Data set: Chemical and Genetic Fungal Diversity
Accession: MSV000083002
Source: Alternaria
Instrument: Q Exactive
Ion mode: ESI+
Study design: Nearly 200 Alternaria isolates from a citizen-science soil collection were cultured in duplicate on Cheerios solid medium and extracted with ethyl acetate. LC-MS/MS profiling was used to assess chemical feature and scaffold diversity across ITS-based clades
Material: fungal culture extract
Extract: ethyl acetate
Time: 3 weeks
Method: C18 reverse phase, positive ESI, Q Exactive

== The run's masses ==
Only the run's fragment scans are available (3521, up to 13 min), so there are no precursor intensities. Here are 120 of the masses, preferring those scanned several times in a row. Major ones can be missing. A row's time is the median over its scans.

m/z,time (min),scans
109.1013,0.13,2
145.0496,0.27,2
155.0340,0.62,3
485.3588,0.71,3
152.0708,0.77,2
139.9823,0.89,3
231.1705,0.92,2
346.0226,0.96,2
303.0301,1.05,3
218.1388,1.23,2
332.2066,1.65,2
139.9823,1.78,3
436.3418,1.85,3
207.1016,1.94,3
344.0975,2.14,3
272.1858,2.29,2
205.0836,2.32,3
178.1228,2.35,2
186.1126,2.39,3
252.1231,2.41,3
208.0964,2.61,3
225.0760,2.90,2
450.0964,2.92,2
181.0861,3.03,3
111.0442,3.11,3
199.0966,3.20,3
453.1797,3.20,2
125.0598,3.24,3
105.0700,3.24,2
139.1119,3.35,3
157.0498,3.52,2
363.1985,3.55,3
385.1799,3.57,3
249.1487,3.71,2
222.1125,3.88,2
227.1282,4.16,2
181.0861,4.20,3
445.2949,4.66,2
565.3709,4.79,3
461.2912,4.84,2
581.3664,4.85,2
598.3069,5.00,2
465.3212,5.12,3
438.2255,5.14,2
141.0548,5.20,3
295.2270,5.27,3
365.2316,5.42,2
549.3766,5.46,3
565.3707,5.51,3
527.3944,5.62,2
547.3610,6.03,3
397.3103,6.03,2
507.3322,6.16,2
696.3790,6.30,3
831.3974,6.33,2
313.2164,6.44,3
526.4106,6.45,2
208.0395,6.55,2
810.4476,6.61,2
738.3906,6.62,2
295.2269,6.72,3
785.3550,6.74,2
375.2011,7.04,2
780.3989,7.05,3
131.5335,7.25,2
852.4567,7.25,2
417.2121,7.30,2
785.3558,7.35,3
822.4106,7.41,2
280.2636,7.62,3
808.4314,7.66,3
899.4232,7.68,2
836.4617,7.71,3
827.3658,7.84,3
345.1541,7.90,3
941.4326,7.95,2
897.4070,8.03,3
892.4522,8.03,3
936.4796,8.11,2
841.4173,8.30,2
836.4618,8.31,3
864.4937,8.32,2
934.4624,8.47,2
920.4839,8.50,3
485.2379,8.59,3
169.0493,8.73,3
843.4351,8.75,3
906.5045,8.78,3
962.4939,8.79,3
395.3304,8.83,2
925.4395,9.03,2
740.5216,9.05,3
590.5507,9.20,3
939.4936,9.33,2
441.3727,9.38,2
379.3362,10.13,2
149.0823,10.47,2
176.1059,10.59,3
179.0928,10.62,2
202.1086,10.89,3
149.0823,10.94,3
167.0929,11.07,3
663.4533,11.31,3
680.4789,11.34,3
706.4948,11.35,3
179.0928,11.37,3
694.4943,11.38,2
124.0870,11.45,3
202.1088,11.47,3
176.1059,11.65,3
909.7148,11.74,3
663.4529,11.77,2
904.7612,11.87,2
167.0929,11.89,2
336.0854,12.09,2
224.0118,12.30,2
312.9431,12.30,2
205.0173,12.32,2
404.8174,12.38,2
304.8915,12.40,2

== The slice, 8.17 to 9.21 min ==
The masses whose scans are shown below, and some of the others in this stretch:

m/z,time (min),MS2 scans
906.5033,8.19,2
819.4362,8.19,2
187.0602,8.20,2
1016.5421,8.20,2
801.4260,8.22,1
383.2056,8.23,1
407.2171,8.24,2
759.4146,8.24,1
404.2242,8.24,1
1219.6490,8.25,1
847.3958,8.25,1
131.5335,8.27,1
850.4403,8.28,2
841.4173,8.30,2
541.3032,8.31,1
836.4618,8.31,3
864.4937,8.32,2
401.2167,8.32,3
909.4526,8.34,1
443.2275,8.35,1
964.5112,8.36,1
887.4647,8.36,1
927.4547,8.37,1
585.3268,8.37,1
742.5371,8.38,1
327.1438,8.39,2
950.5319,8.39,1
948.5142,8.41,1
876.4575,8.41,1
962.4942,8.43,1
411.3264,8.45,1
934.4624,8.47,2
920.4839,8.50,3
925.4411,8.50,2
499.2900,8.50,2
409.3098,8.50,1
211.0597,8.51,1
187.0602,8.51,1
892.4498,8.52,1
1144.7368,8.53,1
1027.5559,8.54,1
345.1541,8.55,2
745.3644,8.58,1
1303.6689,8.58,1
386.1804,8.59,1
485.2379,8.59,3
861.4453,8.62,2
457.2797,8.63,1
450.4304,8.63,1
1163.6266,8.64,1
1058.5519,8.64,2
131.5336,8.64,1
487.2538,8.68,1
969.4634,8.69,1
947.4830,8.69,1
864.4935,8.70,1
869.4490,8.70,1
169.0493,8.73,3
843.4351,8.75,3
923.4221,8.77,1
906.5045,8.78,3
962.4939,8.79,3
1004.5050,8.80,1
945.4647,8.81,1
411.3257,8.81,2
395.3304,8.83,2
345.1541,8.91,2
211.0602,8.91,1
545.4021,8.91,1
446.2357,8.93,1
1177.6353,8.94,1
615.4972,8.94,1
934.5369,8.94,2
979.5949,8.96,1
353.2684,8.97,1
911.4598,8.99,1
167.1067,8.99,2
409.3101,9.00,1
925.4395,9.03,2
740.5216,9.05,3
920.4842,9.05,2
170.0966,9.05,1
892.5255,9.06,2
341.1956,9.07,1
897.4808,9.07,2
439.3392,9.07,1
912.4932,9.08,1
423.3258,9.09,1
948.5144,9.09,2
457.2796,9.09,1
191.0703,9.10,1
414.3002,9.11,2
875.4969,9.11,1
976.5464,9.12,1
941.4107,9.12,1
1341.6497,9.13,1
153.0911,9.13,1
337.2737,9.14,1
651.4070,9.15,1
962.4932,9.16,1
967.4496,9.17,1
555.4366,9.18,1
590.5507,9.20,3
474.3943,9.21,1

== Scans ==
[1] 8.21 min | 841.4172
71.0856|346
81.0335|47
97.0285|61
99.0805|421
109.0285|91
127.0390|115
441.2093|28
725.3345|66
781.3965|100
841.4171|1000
Ion formula probably C40H66NaO17+. Confidence 0.64.
Fragment ions: 71.0856: C5H11+ | 81.0335: C5H5O+ | 97.0285: C5H5O2+ | 99.0805: C6H11O+ | 109.0285: C6H5O2+ | 127.0390: C6H7O3+ | 441.2093: C20H34NaO9+ | 725.3345: C34H54NaO15+ | 781.3965: C38H62NaO15+ | 841.4171: C40H66NaO17+ (precursor)

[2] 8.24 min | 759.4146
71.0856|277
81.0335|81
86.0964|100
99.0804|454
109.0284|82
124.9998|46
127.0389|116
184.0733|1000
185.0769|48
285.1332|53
Small ions: 127.0389 C6H7O3+, 109.0284 C6H5O2+, 99.0804 C6H11O+, 86.0964 C5H12N+, 81.0335 C5H5O+, 71.0856 C5H11+. Formula: undetermined. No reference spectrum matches.

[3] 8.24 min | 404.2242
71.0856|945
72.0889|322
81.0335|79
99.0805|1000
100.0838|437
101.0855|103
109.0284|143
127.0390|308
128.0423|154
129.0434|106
Small ions: 127.0390 C6H7O3+, 109.0284 C6H5O2+, 99.0805 C6H11O+, 81.0335 C5H5O+, 71.0856 C5H11+. Formula: undetermined. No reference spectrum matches.

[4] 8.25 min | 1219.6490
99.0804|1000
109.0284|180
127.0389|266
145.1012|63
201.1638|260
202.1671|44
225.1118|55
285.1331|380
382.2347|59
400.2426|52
Small ions: 145.1012 C11H13+, 127.0389 C6H7O3+, 109.0284 C6H5O2+, 99.0804 C6H11O+. Formula: undetermined. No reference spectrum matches.

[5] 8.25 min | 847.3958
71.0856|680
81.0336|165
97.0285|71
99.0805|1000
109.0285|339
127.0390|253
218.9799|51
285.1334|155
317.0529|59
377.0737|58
[M+H]+ of C40H62O19; a weak lead is CCC(C)CC(=O)OCC1OC(OC2(COC(C)=O)OC(COC(C)=O)C(OC(C)=O)C2OC(C)=O)C(OC(C)=O)C(OC(=O)CC(C)CC)C1OC(=O)CC(C)CC or something close to it. Confidence 0.51.
Fragment ions: 71.0856: C5H11+ | 81.0336: C5H5O+ | 97.0285: C5H5O2+ | 99.0805: C6H11O+ | 109.0285: C6H5O2+ | 127.0390: C6H7O3+ | 285.1334: C14H21O6+

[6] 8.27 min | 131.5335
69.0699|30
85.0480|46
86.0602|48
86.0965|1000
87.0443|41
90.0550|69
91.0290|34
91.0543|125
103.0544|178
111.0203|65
Formula: undetermined. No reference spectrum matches.

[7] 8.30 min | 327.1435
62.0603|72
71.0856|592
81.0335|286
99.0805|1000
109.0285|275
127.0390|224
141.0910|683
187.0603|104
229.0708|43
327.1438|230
Ion formula C16H23O7+; adduct and structure open. This scan alone may not settle the call. Confidence 0.92.
Fragment ions: 71.0856: C5H11+ | 81.0335: C5H5O+ | 99.0805: C6H11O+ | 109.0285: C6H5O2+ | 127.0390: C6H7O3+ | 141.0910: C8H13O2+ | 187.0603: C8H11O5+ | 229.0708: C10H13O6+ | 327.1438: C16H23O7+ (precursor)

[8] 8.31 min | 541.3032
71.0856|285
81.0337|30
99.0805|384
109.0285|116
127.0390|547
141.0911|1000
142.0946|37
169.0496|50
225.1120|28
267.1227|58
Small ions: 141.0911 C8H13O2+, 127.0390 C6H7O3+, 109.0285 C6H5O2+, 99.0805 C6H11O+, 71.0856 C5H11+. Tentative formulas, best first: C27H46N2O7P+, score 0.09. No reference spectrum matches.

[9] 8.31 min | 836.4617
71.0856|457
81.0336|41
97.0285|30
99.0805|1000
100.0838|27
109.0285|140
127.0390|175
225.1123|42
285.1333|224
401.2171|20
Small ions: 127.0390 C6H7O3+, 109.0285 C6H5O2+, 99.0805 C6H11O+, 71.0856 C5H11+. Formula: undetermined. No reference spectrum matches.

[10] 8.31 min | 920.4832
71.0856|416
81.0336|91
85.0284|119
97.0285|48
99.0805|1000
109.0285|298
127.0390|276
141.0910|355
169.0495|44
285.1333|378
Ion C44H74NO19+, likely [M+NH4]+ of C44H70O19; structure open. Confidence 0.83.
Fragment ions: 71.0856: C5H11+ | 81.0336: C5H5O+ | 85.0284: C4H5O2+ | 97.0285: C5H5O2+ | 99.0805: C6H11O+ | 109.0285: C6H5O2+ | 127.0390: C6H7O3+ | 141.0910: C8H13O2+ | 169.0495: C8H9O4+ | 285.1333: C14H21O6+

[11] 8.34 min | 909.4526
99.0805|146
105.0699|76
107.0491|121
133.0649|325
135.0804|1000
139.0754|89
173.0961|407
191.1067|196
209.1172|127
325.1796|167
[M+H]+ of C57H64O10; best candidate, uncertain: CC(C)(c1ccc(OCC(O)COc2ccc(C(C)(C)c3ccc(OCC4CO4)cc3)cc2)cc1)c1ccc(OCC(O)COc2ccc(C(C)(C)c3ccc(OCC4CO4)cc3)cc2)cc1. Confidence 0.55.
Structure candidates for C57H64O10 [M+H]+, most likely first: CC(C)(c1ccc(OCC(O)COc2ccc(C(C)(C)c3ccc(OCC4CO4)cc3)cc2)cc1)c1ccc(OCC(O)COc2ccc(C(C)(C)c3ccc(OCC4CO4)cc3)cc2)cc1: 55% | not listed: 45%
Fragment ions: 99.0805: C6H11O+ | 105.0699: C8H9+ | 107.0491: C7H7O+ | 133.0649: C9H9O+ | 135.0804: C9H11O+ | 139.0754: C8H11O2+ | 173.0961: C12H13O+ | 191.1067: C12H15O2+ | 209.1172: C12H17O3+ | 325.1796: C21H25O3+

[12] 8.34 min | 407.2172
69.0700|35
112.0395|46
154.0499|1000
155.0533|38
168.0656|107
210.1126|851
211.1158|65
Small ions: 168.0656 C8H10NO3+, 154.0499 C7H8NO3+. Tentative formulas, best first: C21H31N2O6+, score 0.46. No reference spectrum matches.

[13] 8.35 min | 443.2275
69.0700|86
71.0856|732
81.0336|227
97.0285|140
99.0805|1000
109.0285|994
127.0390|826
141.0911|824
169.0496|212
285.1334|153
Ion formula probably C22H35O9+. Confidence 0.81.
Fragment ions: 69.0700: C5H9+ | 71.0856: C5H11+ | 81.0336: C5H5O+ | 97.0285: C5H5O2+ | 99.0805: C6H11O+ | 109.0285: C6H5O2+ | 127.0390: C6H7O3+ | 141.0911: C8H13O2+ | 169.0496: C8H9O4+ | 285.1334: C14H21O6+

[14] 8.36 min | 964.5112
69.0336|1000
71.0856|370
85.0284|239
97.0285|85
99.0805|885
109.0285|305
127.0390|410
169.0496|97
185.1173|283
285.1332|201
Small ions: 169.0496 C8H9O4+, 127.0390 C6H7O3+, 109.0285 C6H5O2+, 99.0805 C6H11O+, 97.0285 C5H5O2+, 85.0284 C4H5O2+, 71.0856 C5H11+, 69.0336 C4H5O+. Formula: undetermined. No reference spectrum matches.

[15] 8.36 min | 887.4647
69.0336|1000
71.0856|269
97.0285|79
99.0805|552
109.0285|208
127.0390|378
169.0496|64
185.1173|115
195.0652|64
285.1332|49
Ion formula probably C44H71O18+. Confidence 0.51.
Structure candidates for C44H70O18 [M+H]+, most likely first: schidigera-saponin C1, C=C1CCC2(OC1)OC1CC3C4CCC5CC(OC6OC(CO)C(O)C(OC7OCC(O)C(O)C7O)C6OC6OC(CO)C(O)C(O)C6O)C(O)CC5(C)C4CCC3(C)C1C2C: 12% | CC1CCC2(OC1)OC1CC3C4CC(=O)C5CC(OC6OC(COC7OCC(O)C(O)C7O)C(O)C(OC7OC(CO)C(O)C(O)C7O)C6O)CCC5(C)C4CCC3(C)C1C2C: 3% | not listed: 85%
Fragment ions: 69.0336: C4H5O+ | 71.0856: C5H11+ | 97.0285: C5H5O2+ | 99.0805: C6H11O+ | 109.0285: C6H5O2+ | 127.0390: C6H7O3+ | 169.0496: C8H9O4+ | 185.1173: C10H17O3+ | 195.0652: C10H11O4+ | 285.1332: C14H21O6+

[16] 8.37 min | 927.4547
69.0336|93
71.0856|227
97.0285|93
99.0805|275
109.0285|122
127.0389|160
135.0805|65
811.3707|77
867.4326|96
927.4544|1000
Mass differences fit C2H4O2 to 867.4326. Small ions: 135.0805 C9H11O+, 127.0389 C6H7O3+, 109.0285 C6H5O2+, 99.0805 C6H11O+, 97.0285 C5H5O2+, 71.0856 C5H11+, 69.0336 C4H5O+. Formula: undetermined. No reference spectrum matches.

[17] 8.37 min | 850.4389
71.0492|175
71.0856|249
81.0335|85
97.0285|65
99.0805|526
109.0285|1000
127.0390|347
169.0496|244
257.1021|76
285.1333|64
Ion formula probably C40H68NO18+. Confidence 0.58.
Fragment ions: 71.0492: C4H7O+ | 71.0856: C5H11+ | 81.0335: C5H5O+ | 97.0285: C5H5O2+ | 99.0805: C6H11O+ | 109.0285: C6H5O2+ | 127.0390: C6H7O3+ | 169.0496: C8H9O4+ | 257.1021: C12H17O6+ | 285.1333: C14H21O6+

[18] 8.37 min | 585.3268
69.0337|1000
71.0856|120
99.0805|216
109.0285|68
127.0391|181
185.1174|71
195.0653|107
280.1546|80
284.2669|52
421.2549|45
Small ions: 127.0391 C6H7O3+, 109.0285 C6H5O2+, 99.0805 C6H11O+, 71.0856 C5H11+, 69.0337 C4H5O+. Formula: undetermined. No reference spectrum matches.

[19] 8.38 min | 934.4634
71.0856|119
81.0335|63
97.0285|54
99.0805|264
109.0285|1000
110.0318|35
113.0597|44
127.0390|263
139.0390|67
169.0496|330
Ion formula probably C44H72NO20+. Confidence 0.58.
Fragment ions: 71.0856: C5H11+ | 81.0335: C5H5O+ | 97.0285: C5H5O2+ | 99.0805: C6H11O+ | 109.0285: C6H5O2+ | 113.0597: C6H9O2+ | 127.0390: C6H7O3+ | 139.0390: C7H7O3+ | 169.0496: C8H9O4+

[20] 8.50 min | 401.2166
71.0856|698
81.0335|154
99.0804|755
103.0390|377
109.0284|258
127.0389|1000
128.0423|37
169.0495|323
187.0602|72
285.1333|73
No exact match. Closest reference: Acyl-sugar G3:18:0(6,7,5), CCC(C)CCC(=O)OC1C(CO)OC(OC(=O)CC(C)C)C(O)C1OC(=O)CCC(C)C ([M+H-H2O]+ 457.2796), shifted by -56.0626 (-C4H8). Ion formula C20H33O8+. The scaffold is a hypothesis.
Fragment ions: 99.0804: C6H11O+ | 109.0284: C6H5O2+ | 127.0389: C6H7O3+ | 169.0495: C8H9O4+ | 187.0602: C8H11O5+ | 285.1333: C14H21O6+

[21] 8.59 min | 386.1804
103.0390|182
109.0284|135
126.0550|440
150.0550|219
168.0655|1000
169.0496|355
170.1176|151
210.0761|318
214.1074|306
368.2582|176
Ion formula C18H28NO8+; adduct and structure open. Confidence 0.99.
Fragment ions: 103.0390: C4H7O3+ | 109.0284: C6H5O2+ | 126.0550: C6H8NO2+ | 150.0550: C8H8NO2+ | 168.0655: C8H10NO3+ | 169.0496: C8H9O4+ | 170.1176: C9H16NO2+ | 210.0761: C10H12NO4+ | 214.1074: C10H16NO4+

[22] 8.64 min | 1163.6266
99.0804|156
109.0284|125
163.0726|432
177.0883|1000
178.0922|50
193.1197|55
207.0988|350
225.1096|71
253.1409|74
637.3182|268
Small ions: 109.0284 C6H5O2+, 99.0804 C6H11O+. Formula: undetermined. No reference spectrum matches.

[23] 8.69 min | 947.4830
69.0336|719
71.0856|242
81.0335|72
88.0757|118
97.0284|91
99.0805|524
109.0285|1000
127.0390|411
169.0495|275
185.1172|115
Small ions: 169.0495 C8H9O4+, 127.0390 C6H7O3+, 109.0285 C6H5O2+, 99.0805 C6H11O+, 97.0284 C5H5O2+, 88.0757 C4H10NO+, 81.0335 C5H5O+, 71.0856 C5H11+, 69.0336 C4H5O+. Formula: undetermined. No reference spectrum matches.

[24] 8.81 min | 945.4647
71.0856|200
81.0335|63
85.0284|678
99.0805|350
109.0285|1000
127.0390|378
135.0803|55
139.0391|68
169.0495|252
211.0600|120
Small ions: 169.0495 C8H9O4+, 139.0391 C7H7O3+, 135.0803 C9H11O+, 127.0390 C6H7O3+, 109.0285 C6H5O2+, 99.0805 C6H11O+, 85.0284 C4H5O2+, 81.0335 C5H5O+, 71.0856 C5H11+. Formula: undetermined. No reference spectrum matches.

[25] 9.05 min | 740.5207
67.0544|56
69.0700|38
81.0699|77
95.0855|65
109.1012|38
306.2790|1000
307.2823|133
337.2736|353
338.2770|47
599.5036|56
Ion C41H75NO8P+, likely [M+H]+ of C41H74NO8P; structure open. Confidence 0.98.
Fragment ions: 67.0544: C5H7+ | 81.0699: C6H9+ | 95.0855: C7H11+ | 306.2790: C20H36NO+ | 337.2736: C21H37O3+ | 599.5036: C39H67O4+

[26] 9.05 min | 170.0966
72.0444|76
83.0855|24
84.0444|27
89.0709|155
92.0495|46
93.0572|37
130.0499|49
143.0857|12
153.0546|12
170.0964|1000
Ion formula C12H12N+; adduct and structure open.

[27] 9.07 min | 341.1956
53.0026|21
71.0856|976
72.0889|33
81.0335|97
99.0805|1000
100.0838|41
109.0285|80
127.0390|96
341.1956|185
Ion formula probably C18H29O6+. May be an in-source fragment. Confidence 0.88.
Fragment ions: 71.0856: C5H11+ | 81.0335: C5H5O+ | 99.0805: C6H11O+ | 109.0285: C6H5O2+ | 127.0390: C6H7O3+ | 341.1956: C18H29O6+ (precursor)

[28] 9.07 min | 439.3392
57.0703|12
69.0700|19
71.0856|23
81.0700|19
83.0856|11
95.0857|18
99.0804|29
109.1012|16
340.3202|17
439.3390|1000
Ion C24H48NaO5+, likely [M+Na]+ of C24H48O5; structure open. This ion alone may not settle the call. Confidence 0.85.
Fragment ions: 57.0703: C4H9+ | 69.0700: C5H9+ | 71.0856: C5H11+ | 81.0700: C6H9+ | 83.0856: C6H11+ | 95.0857: C7H11+ | 99.0804: C6H11O+ | 109.1012: C8H13+ | 439.3390: C24H48NaO5+ (precursor)

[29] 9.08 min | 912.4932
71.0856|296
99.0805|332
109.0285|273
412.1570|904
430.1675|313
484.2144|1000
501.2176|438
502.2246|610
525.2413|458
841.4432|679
Small ions: 109.0285 C6H5O2+, 99.0805 C6H11O+, 71.0856 C5H11+. Formula: undetermined. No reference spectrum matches.

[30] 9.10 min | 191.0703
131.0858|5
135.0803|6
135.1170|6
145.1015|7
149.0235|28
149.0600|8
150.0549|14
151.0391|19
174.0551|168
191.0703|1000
Ion formula C11H11O3+; adduct and structure open. May be an in-source fragment.

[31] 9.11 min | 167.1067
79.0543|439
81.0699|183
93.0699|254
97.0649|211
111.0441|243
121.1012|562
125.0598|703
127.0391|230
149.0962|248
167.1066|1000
Ion C10H15O2+, likely [M+H]+ of C10H14O2; structure open. Confidence 0.76.
Fragment ions: 79.0543: C6H7+ | 81.0699: C6H9+ | 93.0699: C7H9+ | 97.0649: C6H9O+ | 111.0441: C6H7O2+ | 121.1012: C9H13+ | 125.0598: C7H9O2+ | 149.0962: C10H13O+ | 167.1066: C10H15O2+ (precursor)

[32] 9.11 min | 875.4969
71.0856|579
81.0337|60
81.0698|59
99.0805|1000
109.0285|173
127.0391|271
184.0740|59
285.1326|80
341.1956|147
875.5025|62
Ion formula probably C44H75O17+. This ion alone may not settle the call. Confidence 0.59.
Fragment ions: 71.0856: C5H11+ | 81.0337: C5H5O+ | 81.0698: C6H9+ | 99.0805: C6H11O+ | 109.0285: C6H5O2+ | 127.0391: C6H7O3+ | 285.1326: C14H21O6+ | 341.1956: C18H29O6+ | 875.5025: C44H75O17+ (precursor)

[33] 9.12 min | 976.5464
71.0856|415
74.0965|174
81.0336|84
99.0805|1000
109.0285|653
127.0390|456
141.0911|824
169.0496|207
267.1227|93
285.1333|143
Ion C48H82NO19+, likely [M+NH4]+ of C48H78O19; structure open. Confidence 0.79.
Fragment ions: 71.0856: C5H11+ | 81.0336: C5H5O+ | 99.0805: C6H11O+ | 109.0285: C6H5O2+ | 127.0390: C6H7O3+ | 141.0911: C8H13O2+ | 169.0496: C8H9O4+ | 267.1227: C14H19O5+ | 285.1333: C14H21O6+

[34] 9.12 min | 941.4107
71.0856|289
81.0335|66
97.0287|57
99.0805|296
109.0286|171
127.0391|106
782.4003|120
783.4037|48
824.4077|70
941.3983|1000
Ion C44H70KO19+, likely [M+K]+ of C44H70O19; structure open. This ion alone may not settle the call. Confidence 0.72.
Fragment ions: 71.0856: C5H11+ | 81.0335: C5H5O+ | 97.0287: C5H5O2+ | 99.0805: C6H11O+ | 109.0286: C6H5O2+ | 127.0391: C6H7O3+ | 782.4003: C42H63KO11+•

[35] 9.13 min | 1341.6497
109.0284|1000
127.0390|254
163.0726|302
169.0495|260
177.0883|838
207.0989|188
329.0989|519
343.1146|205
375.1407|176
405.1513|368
Small ions: 169.0495 C8H9O4+, 127.0390 C6H7O3+, 109.0284 C6H5O2+. Formula: undetermined. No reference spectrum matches.

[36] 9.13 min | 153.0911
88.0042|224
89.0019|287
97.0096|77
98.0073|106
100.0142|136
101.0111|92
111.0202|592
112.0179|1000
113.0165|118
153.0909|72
Ion formula C9H13O2+; adduct and structure open. This scan alone may not settle the call. Much of the strong signal is not assigned to this ion.

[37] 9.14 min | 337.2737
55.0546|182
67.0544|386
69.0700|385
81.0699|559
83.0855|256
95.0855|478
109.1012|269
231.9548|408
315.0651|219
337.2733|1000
Likely the lipid MG 18:2 (C21H38O4, [M+H-H2O]+). Confidence 0.73.
Fragment ions: 55.0546: C4H7+ | 67.0544: C5H7+ | 69.0700: C5H9+ | 81.0699: C6H9+ | 83.0855: C6H11+ | 95.0855: C7H11+ | 109.1012: C8H13+ | 337.2733: C21H37O3+ (precursor)

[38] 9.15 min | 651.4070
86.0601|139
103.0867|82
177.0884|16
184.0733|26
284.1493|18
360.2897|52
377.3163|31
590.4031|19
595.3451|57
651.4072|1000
Mass differences fit C4H8 to 595.3451. Small ions: 103.0867 C4H11N2O+, 86.0601 C4H8NO+. Tentative formulas, best first: C32H55N6O8+, score 0.09. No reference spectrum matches.

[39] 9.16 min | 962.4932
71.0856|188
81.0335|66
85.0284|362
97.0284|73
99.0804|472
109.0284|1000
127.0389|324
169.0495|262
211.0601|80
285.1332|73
Ion formula probably C46H76NO20+. Confidence 0.60.
Fragment ions: 71.0856: C5H11+ | 81.0335: C5H5O+ | 85.0284: C4H5O2+ | 97.0284: C5H5O2+ | 99.0804: C6H11O+ | 109.0284: C6H5O2+ | 127.0389: C6H7O3+ | 169.0495: C8H9O4+ | 211.0601: C10H11O5+ | 285.1332: C14H21O6+

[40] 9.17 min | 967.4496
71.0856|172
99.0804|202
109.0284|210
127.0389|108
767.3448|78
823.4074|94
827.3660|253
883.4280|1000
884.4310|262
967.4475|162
Ion formula probably C46H72NaO20+. Confidence 0.51.
Fragment ions: 71.0856: C5H11+ | 99.0804: C6H11O+ | 109.0284: C6H5O2+ | 127.0389: C6H7O3+ | 767.3448: C36H56NaO16+ | 823.4074: C40H64NaO16+ | 827.3660: C38H60NaO18+ | 883.4280: C42H68NaO18+ | 967.4475: C46H72NaO20+ (precursor)

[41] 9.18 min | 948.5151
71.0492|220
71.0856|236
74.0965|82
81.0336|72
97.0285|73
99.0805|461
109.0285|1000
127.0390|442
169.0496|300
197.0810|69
Ion formula probably C46H78NO19+. Confidence 0.60.
Fragment ions: 71.0492: C4H7O+ | 71.0856: C5H11+ | 81.0336: C5H5O+ | 97.0285: C5H5O2+ | 99.0805: C6H11O+ | 109.0285: C6H5O2+ | 127.0390: C6H7O3+ | 169.0496: C8H9O4+ | 197.0810: C10H13O4+

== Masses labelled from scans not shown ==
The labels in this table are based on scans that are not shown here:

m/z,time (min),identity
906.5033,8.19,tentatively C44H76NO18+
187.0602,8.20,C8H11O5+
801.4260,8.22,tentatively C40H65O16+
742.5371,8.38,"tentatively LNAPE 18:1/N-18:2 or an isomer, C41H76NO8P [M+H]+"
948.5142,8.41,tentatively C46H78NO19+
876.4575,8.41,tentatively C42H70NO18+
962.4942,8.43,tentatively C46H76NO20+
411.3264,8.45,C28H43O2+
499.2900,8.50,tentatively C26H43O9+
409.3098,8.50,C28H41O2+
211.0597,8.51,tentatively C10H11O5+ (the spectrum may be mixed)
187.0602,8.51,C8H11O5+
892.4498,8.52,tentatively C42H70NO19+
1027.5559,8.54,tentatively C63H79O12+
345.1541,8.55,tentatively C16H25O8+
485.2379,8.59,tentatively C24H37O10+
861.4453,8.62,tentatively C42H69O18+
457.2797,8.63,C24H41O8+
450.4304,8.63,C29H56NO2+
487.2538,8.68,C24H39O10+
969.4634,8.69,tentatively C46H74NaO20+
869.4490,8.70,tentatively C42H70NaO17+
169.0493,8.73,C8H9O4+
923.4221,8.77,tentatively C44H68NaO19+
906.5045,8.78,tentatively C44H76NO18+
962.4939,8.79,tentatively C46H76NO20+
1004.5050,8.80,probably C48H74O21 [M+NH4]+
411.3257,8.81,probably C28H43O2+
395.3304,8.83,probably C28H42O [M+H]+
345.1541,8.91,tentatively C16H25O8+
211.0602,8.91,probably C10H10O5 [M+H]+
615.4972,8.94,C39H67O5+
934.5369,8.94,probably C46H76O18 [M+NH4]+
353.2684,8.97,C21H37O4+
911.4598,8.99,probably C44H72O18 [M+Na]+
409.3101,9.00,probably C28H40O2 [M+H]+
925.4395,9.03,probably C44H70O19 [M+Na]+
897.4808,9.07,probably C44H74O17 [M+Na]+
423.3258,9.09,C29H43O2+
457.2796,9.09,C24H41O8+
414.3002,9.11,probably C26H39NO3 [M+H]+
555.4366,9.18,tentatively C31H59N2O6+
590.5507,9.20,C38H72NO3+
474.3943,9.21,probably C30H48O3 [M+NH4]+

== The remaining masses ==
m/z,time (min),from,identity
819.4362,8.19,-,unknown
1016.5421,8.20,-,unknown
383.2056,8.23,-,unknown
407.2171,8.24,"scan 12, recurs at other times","unknown (perhaps background, or a peak's tail)"
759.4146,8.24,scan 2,unknown
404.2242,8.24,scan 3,unknown
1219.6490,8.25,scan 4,unknown
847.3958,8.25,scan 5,"tentatively CCC(C)CC(=O)OCC1OC(OC2(COC(C)=O)OC(COC(C)=O)C(OC(C)=O)C2OC(C)=O)C(OC(C)=O)C(OC(=O)CC(C)CC)C1OC(=O)CC(C)CC or an isomer, C40H62O19 [M+H]+"
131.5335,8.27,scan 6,unknown
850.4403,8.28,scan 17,tentatively C40H68NO18+
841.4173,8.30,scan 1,tentatively C40H66NaO17+
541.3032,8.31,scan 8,unknown
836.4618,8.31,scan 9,unknown
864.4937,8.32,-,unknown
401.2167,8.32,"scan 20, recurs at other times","C20H33O8+ (perhaps background, or a peak's tail)"
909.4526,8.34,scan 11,"tentatively CC(C)(c1ccc(OCC(O)COc2ccc(C(C)(C)c3ccc(OCC4CO4)cc3)cc2)cc1)c1ccc(OCC(O)COc2ccc(C(C)(C)c3ccc(OCC4CO4)cc3)cc2)cc1, C57H64O10 [M+H]+, usually a lab contaminant"
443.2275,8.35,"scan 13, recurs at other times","tentatively C22H35O9+ (perhaps background, or a peak's tail)"
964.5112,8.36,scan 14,unknown
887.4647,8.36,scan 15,tentatively C44H71O18+
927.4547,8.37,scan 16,unknown
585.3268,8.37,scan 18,unknown
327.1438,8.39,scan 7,probably C16H23O7+
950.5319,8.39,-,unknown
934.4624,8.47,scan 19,tentatively C44H72NO20+
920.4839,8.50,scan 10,probably C44H70O19 [M+NH4]+
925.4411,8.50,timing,probably [M+Na]+ of the molecule that gives 920.4839 (C44H70O19)
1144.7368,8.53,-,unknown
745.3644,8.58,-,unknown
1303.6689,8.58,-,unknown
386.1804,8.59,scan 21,C18H28NO8+
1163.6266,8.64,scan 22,unknown
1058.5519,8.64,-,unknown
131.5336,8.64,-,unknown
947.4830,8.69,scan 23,unknown
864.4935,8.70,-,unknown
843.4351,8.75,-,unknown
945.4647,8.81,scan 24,unknown
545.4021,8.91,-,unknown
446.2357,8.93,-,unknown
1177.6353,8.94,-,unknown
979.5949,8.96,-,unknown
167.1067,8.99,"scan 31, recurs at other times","probably C10H14O2 [M+H]+ (perhaps background, or a peak's tail)"
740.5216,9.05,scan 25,probably C41H74NO8P [M+H]+
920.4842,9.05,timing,probably [M+NH4]+ of the molecule that gives 941.4107 (C44H70O19)
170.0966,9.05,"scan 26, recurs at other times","probably C12H12N+ (perhaps background, or a peak's tail)"
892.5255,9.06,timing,probably [M+NH4]+ of the molecule that gives 897.4808 (C44H74O17)
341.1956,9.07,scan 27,tentatively C18H29O6+
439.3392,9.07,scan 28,probably C24H48O5 [M+Na]+
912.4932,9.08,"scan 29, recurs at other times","unknown (perhaps background, or a peak's tail)"
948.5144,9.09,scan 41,tentatively C46H78NO19+
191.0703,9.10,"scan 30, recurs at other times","probably C11H11O3+ (perhaps background, or a peak's tail)"
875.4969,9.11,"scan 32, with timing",probably [M+H]+ of the molecule that gives 897.4808 (C44H74O17)
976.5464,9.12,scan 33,probably C48H78O19 [M+NH4]+
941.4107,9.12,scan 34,probably C44H70O19 [M+K]+
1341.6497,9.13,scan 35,unknown
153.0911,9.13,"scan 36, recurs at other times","probably C9H13O2+ (the spectrum may be mixed) (perhaps background, or a peak's tail)"
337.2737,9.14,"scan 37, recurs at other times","likely MG 18:2, C21H38O4 [M+H-H2O]+ (perhaps background, or a peak's tail)"
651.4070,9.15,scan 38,unknown
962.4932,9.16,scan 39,tentatively C46H76NO20+
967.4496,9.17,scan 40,tentatively C46H72NaO20+

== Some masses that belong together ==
- At 8.50 min, 2 masses probably come from one molecule, C44H70O19: 920.4839 [M+NH4]+ and 925.4411 [M+Na]+.
- At 9.07 min, 3 masses probably come from one molecule, C44H74O17: 897.4808 [M+Na]+, 875.4969 [M+H]+ and 892.5255 [M+NH4]+.
- At 9.12 min, 2 masses probably come from one molecule, C44H70O19: 941.4107 [M+K]+ and 920.4842 [M+NH4]+.